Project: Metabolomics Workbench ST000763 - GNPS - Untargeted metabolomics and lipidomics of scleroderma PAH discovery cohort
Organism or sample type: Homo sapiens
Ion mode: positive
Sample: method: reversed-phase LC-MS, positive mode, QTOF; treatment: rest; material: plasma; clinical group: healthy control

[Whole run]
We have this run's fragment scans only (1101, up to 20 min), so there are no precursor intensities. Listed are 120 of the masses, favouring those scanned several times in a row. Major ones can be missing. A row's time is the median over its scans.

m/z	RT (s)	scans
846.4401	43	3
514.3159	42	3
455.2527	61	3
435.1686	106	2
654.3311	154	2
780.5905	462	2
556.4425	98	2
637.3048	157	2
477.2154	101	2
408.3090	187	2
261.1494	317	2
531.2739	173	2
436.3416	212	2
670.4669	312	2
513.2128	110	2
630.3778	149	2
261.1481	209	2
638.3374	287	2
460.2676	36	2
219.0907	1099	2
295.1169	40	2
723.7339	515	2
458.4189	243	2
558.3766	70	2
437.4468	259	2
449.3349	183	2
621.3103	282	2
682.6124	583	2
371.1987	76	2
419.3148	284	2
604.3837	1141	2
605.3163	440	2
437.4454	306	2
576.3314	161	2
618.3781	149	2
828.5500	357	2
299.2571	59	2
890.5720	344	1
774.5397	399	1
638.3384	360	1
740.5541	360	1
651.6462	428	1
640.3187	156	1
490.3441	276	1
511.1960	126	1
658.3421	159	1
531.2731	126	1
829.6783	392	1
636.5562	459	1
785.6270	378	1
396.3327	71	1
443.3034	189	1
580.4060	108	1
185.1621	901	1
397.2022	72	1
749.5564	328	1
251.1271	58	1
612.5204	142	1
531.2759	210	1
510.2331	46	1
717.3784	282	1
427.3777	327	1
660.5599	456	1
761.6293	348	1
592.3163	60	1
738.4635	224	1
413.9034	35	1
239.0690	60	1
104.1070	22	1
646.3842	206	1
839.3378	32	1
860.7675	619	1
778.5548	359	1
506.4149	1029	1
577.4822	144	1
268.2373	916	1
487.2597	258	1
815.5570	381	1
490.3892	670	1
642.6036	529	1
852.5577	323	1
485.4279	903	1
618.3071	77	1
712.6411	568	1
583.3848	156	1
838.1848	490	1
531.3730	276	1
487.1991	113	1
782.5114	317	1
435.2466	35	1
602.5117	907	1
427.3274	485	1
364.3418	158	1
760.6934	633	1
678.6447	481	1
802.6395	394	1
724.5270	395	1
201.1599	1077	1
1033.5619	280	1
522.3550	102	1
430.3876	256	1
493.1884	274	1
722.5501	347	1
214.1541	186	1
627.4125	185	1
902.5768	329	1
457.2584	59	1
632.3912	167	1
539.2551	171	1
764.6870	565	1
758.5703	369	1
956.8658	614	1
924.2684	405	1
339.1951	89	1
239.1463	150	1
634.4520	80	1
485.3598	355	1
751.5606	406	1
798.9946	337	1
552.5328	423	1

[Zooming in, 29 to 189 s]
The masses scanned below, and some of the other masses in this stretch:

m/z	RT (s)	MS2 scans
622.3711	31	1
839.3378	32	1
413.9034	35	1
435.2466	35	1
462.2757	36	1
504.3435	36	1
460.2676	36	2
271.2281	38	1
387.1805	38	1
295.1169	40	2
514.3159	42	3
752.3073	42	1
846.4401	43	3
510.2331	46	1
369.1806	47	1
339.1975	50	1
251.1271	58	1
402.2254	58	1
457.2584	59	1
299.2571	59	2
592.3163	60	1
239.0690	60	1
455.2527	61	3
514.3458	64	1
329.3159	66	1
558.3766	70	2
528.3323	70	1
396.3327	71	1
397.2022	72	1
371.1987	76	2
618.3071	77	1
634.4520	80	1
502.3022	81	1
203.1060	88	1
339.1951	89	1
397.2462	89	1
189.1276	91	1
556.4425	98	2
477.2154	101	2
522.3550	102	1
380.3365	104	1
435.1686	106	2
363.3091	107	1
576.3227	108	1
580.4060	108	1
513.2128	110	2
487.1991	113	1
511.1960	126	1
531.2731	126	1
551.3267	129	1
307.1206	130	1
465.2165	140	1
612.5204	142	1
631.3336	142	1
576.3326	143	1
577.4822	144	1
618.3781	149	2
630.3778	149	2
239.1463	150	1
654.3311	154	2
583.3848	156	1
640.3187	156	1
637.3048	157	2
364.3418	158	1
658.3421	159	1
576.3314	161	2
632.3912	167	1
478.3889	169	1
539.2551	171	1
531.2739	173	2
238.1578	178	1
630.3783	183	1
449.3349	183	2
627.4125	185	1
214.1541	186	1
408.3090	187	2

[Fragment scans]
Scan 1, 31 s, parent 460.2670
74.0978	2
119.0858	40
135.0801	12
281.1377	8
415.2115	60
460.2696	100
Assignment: Ion formula probably C26H38NO6+. Estimated probability 0.59.
Peaks: m/z 119.0858 C9H11+; m/z 135.0801 C9H11O+; m/z 281.1377 C15H21O5+; m/z 415.2115 C24H31O6+ (loss of C2H7N); m/z 460.2696 C26H38NO6+ precursor

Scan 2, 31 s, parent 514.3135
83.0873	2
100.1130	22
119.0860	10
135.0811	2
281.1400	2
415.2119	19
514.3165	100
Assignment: Low-mass fragments fit 135.0811 C9H11O+, 119.0860 C9H11+, 100.1130 C6H14N+. Formula candidates: C30H44NO6+, score 0.11. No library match.

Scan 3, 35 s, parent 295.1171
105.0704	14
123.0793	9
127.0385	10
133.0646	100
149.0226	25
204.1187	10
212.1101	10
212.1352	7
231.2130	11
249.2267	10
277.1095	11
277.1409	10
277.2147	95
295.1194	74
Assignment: Ion formula C15H19O6+; adduct and structure open. A better scan would help confirm this. Estimated probability 0.94.
Peaks: m/z 105.0704 C8H9+; m/z 127.0385 C6H7O3+; m/z 133.0646 C9H9O+; m/z 149.0226 C8H5O3+; m/z 295.1194 C15H19O6+ precursor

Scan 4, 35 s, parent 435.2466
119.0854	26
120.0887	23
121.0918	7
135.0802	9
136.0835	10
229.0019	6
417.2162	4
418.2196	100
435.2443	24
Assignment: Mass differences fit NH3 to 418.2196. Low-mass fragments fit 119.0854 C9H11+. Formula candidates: C21H36N2NaO6+, score 0.41; C18H35N4O8+, score 0.09. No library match.

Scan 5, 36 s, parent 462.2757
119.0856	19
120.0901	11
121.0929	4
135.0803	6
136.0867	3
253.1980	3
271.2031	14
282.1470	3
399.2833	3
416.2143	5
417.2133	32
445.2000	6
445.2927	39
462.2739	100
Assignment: Ion formula probably C28H36N3O3+. A better scan would help confirm this.

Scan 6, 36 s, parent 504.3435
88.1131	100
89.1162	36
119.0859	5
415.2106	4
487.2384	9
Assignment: Low-mass fragments fit 119.0859 C9H11+, 88.1131 C5H14N+. Formula: undetermined. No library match.

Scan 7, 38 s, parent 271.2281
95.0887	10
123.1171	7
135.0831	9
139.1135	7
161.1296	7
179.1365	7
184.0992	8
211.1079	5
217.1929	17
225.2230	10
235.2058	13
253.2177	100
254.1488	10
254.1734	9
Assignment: Ion C16H31O3+, likely [M+H]+ of C16H30O3; structure open. A better scan would help confirm this. Estimated probability 0.72.
Chance of each structure for C16H30O3 [M+H]+: 8-Oxohexadecanoic acid, CCCCCCCCC(=O)CCCCCCC(=O)O, p=12%; 10-keto palmitic acid, CCCCCCC(=O)CCCCCCCCC(=O)O, p=4%; not listed, p=84%
Peaks: m/z 123.1171 C9H15+; m/z 225.2230 C15H29O+ (loss of CH2O2); m/z 235.2058 C16H27O+ (loss of 2 H2O); m/z 253.2177 C16H29O2+ (loss of H2O)

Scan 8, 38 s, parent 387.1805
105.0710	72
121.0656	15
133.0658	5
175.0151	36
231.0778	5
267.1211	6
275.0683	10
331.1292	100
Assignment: Low-mass fragments fit 121.0656 C8H9O+, 105.0710 C8H9+. Formula: undetermined. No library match.

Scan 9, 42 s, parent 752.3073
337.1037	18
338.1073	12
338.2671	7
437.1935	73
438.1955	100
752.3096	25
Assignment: Formula candidates: C43H46NO11+, score 0.16. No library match.

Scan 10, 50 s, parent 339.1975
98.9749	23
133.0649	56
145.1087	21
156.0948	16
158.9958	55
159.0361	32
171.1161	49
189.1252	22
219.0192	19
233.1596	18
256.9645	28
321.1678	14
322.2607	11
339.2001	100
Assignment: Formula: undetermined. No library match.

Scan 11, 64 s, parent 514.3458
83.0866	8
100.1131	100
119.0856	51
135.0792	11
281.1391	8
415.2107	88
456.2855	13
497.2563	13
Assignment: Low-mass fragments fit 119.0856 C9H11+, 100.1131 C6H14N+, 83.0866 C6H11+. Formula: undetermined. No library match.

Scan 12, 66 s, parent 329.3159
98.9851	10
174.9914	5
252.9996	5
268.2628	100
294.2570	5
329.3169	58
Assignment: Formula candidates: C19H41N2O2+, score 0.33. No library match.

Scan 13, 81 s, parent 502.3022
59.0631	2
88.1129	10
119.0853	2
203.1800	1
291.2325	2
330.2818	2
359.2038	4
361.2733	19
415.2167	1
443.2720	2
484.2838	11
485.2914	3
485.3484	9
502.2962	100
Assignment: Low-mass fragments fit 119.0853 C9H11+, 88.1129 C5H14N+. Formula: undetermined. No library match.

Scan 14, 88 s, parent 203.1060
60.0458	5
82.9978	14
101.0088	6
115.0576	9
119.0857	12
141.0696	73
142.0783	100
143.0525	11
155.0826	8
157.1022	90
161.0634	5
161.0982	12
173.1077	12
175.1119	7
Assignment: Ion formula C13H15O2+; adduct and structure open. Estimated probability 0.99.
Peaks: m/z 119.0857 C9H11+ (loss of C4H4O2); m/z 141.0696 C11H9+ (loss of C2H6O2); m/z 142.0783 C11H10+•; m/z 157.1022 C12H13+ (loss of CH2O2); m/z 175.1119 C12H15O+ (loss of CO)

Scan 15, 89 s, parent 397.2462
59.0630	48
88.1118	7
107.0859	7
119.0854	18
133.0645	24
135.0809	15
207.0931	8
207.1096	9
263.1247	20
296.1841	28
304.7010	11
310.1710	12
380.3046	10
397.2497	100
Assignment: Low-mass fragments fit 135.0809 C9H11O+, 119.0854 C9H11+, 107.0859 C8H11+, 88.1118 C5H14N+. Formula: undetermined. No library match.

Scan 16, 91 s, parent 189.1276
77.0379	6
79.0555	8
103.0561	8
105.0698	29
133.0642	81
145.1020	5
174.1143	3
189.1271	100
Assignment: Ion formula C13H17O+; adduct and structure open. Estimated probability 0.99.
Chance of each structure for C13H16O [M+H]+: 1-(4-ethylphenyl)-3-methylbut-2-en-1-one, CCc1ccc(C(=O)C=C(C)C)cc1, p=12%; not listed, p=88%
Peaks: m/z 77.0379 C6H5+; m/z 105.0698 C8H9+ (loss of C5H8O); m/z 133.0642 C9H9O+ (loss of C4H8); m/z 145.1020 C11H13+ (loss of C2H4O); m/z 189.1271 C13H17O+ precursor

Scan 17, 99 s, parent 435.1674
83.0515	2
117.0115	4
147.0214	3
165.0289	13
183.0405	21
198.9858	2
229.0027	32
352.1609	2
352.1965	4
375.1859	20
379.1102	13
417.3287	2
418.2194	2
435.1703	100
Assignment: Ion formula probably C19H33O7P2+. A better scan would help confirm this.

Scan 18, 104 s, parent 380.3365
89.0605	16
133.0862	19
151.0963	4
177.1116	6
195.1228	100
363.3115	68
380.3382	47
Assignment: Likely 3,6,9,12-Tetraoxatetracosan-1-ol, CCCCCCCCCCCCOCCOCCOCCOCCO or a close isomer (C20H42O5, [M+NH4]+). Estimated probability 0.79. Class: Organooxygen compounds.
Peaks: m/z 151.0963 C6H15O4+; m/z 195.1228 C8H19O5+; m/z 363.3115 C20H43O5+ (loss of NH3); m/z 380.3382 C20H46NO5+ precursor

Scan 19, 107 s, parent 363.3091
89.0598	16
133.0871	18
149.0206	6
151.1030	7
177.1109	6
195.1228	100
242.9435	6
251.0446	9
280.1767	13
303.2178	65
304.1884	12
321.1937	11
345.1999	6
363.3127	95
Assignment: Comes out with scan 18, and together they fit one molecule, C20H42O5, as [M+NH4]+ there and [M+H]+ here. The ion is then C20H43O5+.
Chance of each structure for C20H42O5 [M+H]+: 3,6,9,12-Tetraoxatetracosan-1-ol, CCCCCCCCCCCCOCCOCCOCCOCCO, p=48%; not listed, p=52%
Peaks: m/z 195.1228 C8H19O5+; m/z 363.3127 C20H43O5+ precursor

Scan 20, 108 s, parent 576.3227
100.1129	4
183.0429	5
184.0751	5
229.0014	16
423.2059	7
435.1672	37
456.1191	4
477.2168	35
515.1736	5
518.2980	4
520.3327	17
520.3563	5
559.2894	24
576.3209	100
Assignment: Low-mass fragments fit 100.1129 C6H14N+. Formula: undetermined. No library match.

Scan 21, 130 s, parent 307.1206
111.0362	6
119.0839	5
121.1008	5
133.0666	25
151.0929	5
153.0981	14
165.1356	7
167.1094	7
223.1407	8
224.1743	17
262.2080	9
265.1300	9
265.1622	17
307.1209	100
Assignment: Low-mass fragments fit 121.1008 C9H13+. Formula: undetermined. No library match.

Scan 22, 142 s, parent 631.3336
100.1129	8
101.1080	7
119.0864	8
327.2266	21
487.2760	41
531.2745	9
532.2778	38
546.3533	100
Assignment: Low-mass fragments fit 119.0864 C9H11+, 101.1080 C5H13N2+, 100.1129 C6H14N+. Formula: undetermined. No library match.

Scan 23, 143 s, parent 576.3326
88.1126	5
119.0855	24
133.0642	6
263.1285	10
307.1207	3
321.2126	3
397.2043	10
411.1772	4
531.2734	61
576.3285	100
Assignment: Mass differences fit C2H7N to 531.2734. Low-mass fragments fit 119.0855 C9H11+, 88.1126 C5H14N+. Formula candidates: C35H46NO6+, score 0.37. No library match.

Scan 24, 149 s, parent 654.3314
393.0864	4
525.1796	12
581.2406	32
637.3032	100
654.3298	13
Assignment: [M+NH4]+ of C33H50O8P2; best candidate, uncertain: CC(C)(C)c1ccc(OP2(=O)OCC3(CO2)COP(=O)(Oc2ccc(C(C)(C)C)cc2C(C)(C)C)OC3)c(C(C)(C)C)c1. Estimated probability 0.63.
Chance of each structure for C33H50O8P2 [M+NH4]+: CC(C)(C)c1ccc(OP2(=O)OCC3(CO2)COP(=O)(Oc2ccc(C(C)(C)C)cc2C(C)(C)C)OC3)c(C(C)(C)C)c1, p=63%; not listed, p=37%
Peaks: m/z 393.0864 C15H23O8P2+; m/z 525.1796 C25H35O8P2+; m/z 581.2406 C29H43O8P2+ (loss of C4H11N); m/z 637.3032 C33H51O8P2+ (loss of NH3); m/z 654.3298 C33H54NO8P2+ precursor

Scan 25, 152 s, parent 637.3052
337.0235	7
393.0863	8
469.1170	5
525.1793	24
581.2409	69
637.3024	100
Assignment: Elutes with scan 24, and together they fit one molecule, C33H50O8P2, as [M+NH4]+ there and [M+H]+ here. That would make the ion C33H51O8P2+.
Peaks: m/z 337.0235 C11H15O8P2+; m/z 393.0863 C15H23O8P2+; m/z 469.1170 C21H27O8P2+; m/z 525.1793 C25H35O8P2+; m/z 581.2409 C29H43O8P2+ (loss of C4H8); m/z 637.3024 C33H51O8P2+ precursor

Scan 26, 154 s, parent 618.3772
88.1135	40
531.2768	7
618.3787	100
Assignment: Ion formula probably C29H58NNaO9P+. Another ion of the same compound would help confirm this.

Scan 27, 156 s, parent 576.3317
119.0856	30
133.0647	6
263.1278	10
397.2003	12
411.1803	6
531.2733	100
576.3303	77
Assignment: Mass differences fit C2H7N to 531.2733. Low-mass fragments fit 119.0856 C9H11+. Formula candidates: C35H46NO6+, score 0.22; C28H51NO9P+, score 0.16. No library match.

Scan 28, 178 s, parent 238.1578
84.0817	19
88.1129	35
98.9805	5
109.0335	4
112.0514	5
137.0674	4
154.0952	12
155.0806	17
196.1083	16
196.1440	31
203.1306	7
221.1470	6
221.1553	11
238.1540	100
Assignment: Low-mass fragments fit 88.1129 C5H14N+, 84.0817 C5H10N+. Formula: undetermined. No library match.

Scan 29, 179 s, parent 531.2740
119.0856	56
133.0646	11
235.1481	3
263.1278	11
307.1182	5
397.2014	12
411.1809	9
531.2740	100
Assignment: Low-mass fragments fit 119.0856 C9H11+. Formula candidates: C33H39O6+, score 0.22. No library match.

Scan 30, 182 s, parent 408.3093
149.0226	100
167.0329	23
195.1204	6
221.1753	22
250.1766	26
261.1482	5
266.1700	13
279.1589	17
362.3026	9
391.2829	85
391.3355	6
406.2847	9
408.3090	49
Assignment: Ion C24H42NO4+, likely [M+NH4]+ of C24H38O4; structure open. Estimated probability 0.86. Class: Benzene and substituted derivatives.
Peaks: m/z 149.0226 C8H5O3+; m/z 167.0329 C8H7O4+; m/z 221.1753 C11H25O4+; m/z 279.1589 C16H23O4+; m/z 391.2829 C24H39O4+ (loss of NH3); m/z 408.3090 C24H42NO4+ precursor

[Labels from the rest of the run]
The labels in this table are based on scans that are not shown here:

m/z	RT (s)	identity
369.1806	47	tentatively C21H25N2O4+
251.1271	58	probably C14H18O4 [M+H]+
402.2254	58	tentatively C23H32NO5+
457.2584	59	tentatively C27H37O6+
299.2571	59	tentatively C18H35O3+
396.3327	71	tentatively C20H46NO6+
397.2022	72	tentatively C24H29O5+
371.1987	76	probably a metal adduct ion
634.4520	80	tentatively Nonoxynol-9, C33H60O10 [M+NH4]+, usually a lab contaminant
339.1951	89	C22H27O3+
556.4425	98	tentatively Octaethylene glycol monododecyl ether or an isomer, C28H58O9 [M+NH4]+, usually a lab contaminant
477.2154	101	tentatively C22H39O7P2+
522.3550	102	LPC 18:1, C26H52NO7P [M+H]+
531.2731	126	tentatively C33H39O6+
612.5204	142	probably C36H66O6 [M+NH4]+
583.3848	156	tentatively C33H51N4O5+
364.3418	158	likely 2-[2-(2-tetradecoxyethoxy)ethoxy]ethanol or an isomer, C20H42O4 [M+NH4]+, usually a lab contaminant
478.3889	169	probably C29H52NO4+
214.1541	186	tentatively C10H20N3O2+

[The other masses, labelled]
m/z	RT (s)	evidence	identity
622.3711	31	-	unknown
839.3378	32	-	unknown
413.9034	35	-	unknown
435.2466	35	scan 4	unknown
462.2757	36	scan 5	tentatively C28H36N3O3+
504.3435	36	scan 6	unknown
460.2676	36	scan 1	tentatively C26H38NO6+
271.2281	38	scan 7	probably C16H30O3 [M+H]+
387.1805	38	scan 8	unknown
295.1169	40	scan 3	probably C15H19O6+
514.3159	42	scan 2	unknown
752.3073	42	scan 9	unknown
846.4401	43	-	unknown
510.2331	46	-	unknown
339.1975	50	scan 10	unknown
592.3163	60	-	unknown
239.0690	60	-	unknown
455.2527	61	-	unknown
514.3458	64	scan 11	unknown
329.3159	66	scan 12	unknown
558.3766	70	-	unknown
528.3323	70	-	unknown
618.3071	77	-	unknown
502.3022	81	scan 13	unknown
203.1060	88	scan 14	C13H15O2+
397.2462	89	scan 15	unknown
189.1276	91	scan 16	C13H17O+
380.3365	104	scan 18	likely 3,6,9,12-Tetraoxatetracosan-1-ol or an isomer, C20H42O5 [M+NH4]+, usually a lab contaminant
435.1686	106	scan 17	tentatively C19H33O7P2+
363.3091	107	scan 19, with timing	probably [M+H]+ of the molecule that gives 380.3365 (likely 3,6,9,12-Tetraoxatetracosan-1-ol or an isomer), usually a lab contaminant
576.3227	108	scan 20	unknown
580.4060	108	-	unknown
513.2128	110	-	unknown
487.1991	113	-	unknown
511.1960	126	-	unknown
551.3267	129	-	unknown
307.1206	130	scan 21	unknown
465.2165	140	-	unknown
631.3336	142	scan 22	unknown
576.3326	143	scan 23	unknown
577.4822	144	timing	probably [M+H-H2O]+ of the molecule that gives 612.5204 (C36H66O6)
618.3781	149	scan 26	tentatively C29H58NNaO9P+
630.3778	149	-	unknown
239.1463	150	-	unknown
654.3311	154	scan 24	tentatively CC(C)(C)c1ccc(OP2(=O)OCC3(CO2)COP(=O)(Oc2ccc(C(C)(C)C)cc2C(C)(C)C)OC3)c(C(C)(C)C)c1, C33H50O8P2 [M+NH4]+, usually a lab contaminant
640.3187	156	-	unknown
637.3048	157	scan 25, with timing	probably [M+H]+ of the molecule that gives 654.3311 (C33H50O8P2), usually a lab contaminant
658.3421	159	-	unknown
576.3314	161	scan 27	unknown
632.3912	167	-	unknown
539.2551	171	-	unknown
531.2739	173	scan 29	unknown
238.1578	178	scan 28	unknown
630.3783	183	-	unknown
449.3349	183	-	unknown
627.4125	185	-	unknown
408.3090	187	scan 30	probably C24H38O4 [M+NH4]+

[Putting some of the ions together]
- At 104 s, 2 masses probably come from one molecule, likely 3,6,9,12-Tetraoxatetracosan-1-ol or an isomer (C20H42O5), usually a lab contaminant: 380.3365 [M+NH4]+ and 363.3091 [M+H]+.
- At 142 s, 2 masses probably come from one molecule, C36H66O6: 612.5204 [M+NH4]+ and 577.4822 [M+H-H2O]+.
- At 154 s, 2 masses probably come from one molecule, tentatively CC(C)(C)c1ccc(OP2(=O)OCC3(CO2)COP(=O)(Oc2ccc(C(C)(C)C)cc2C(C)(C)C)OC3)c(C(C)(C)C)c1 (C33H50O8P2), usually a lab contaminant: 654.3311 [M+NH4]+ and 637.3048 [M+H]+.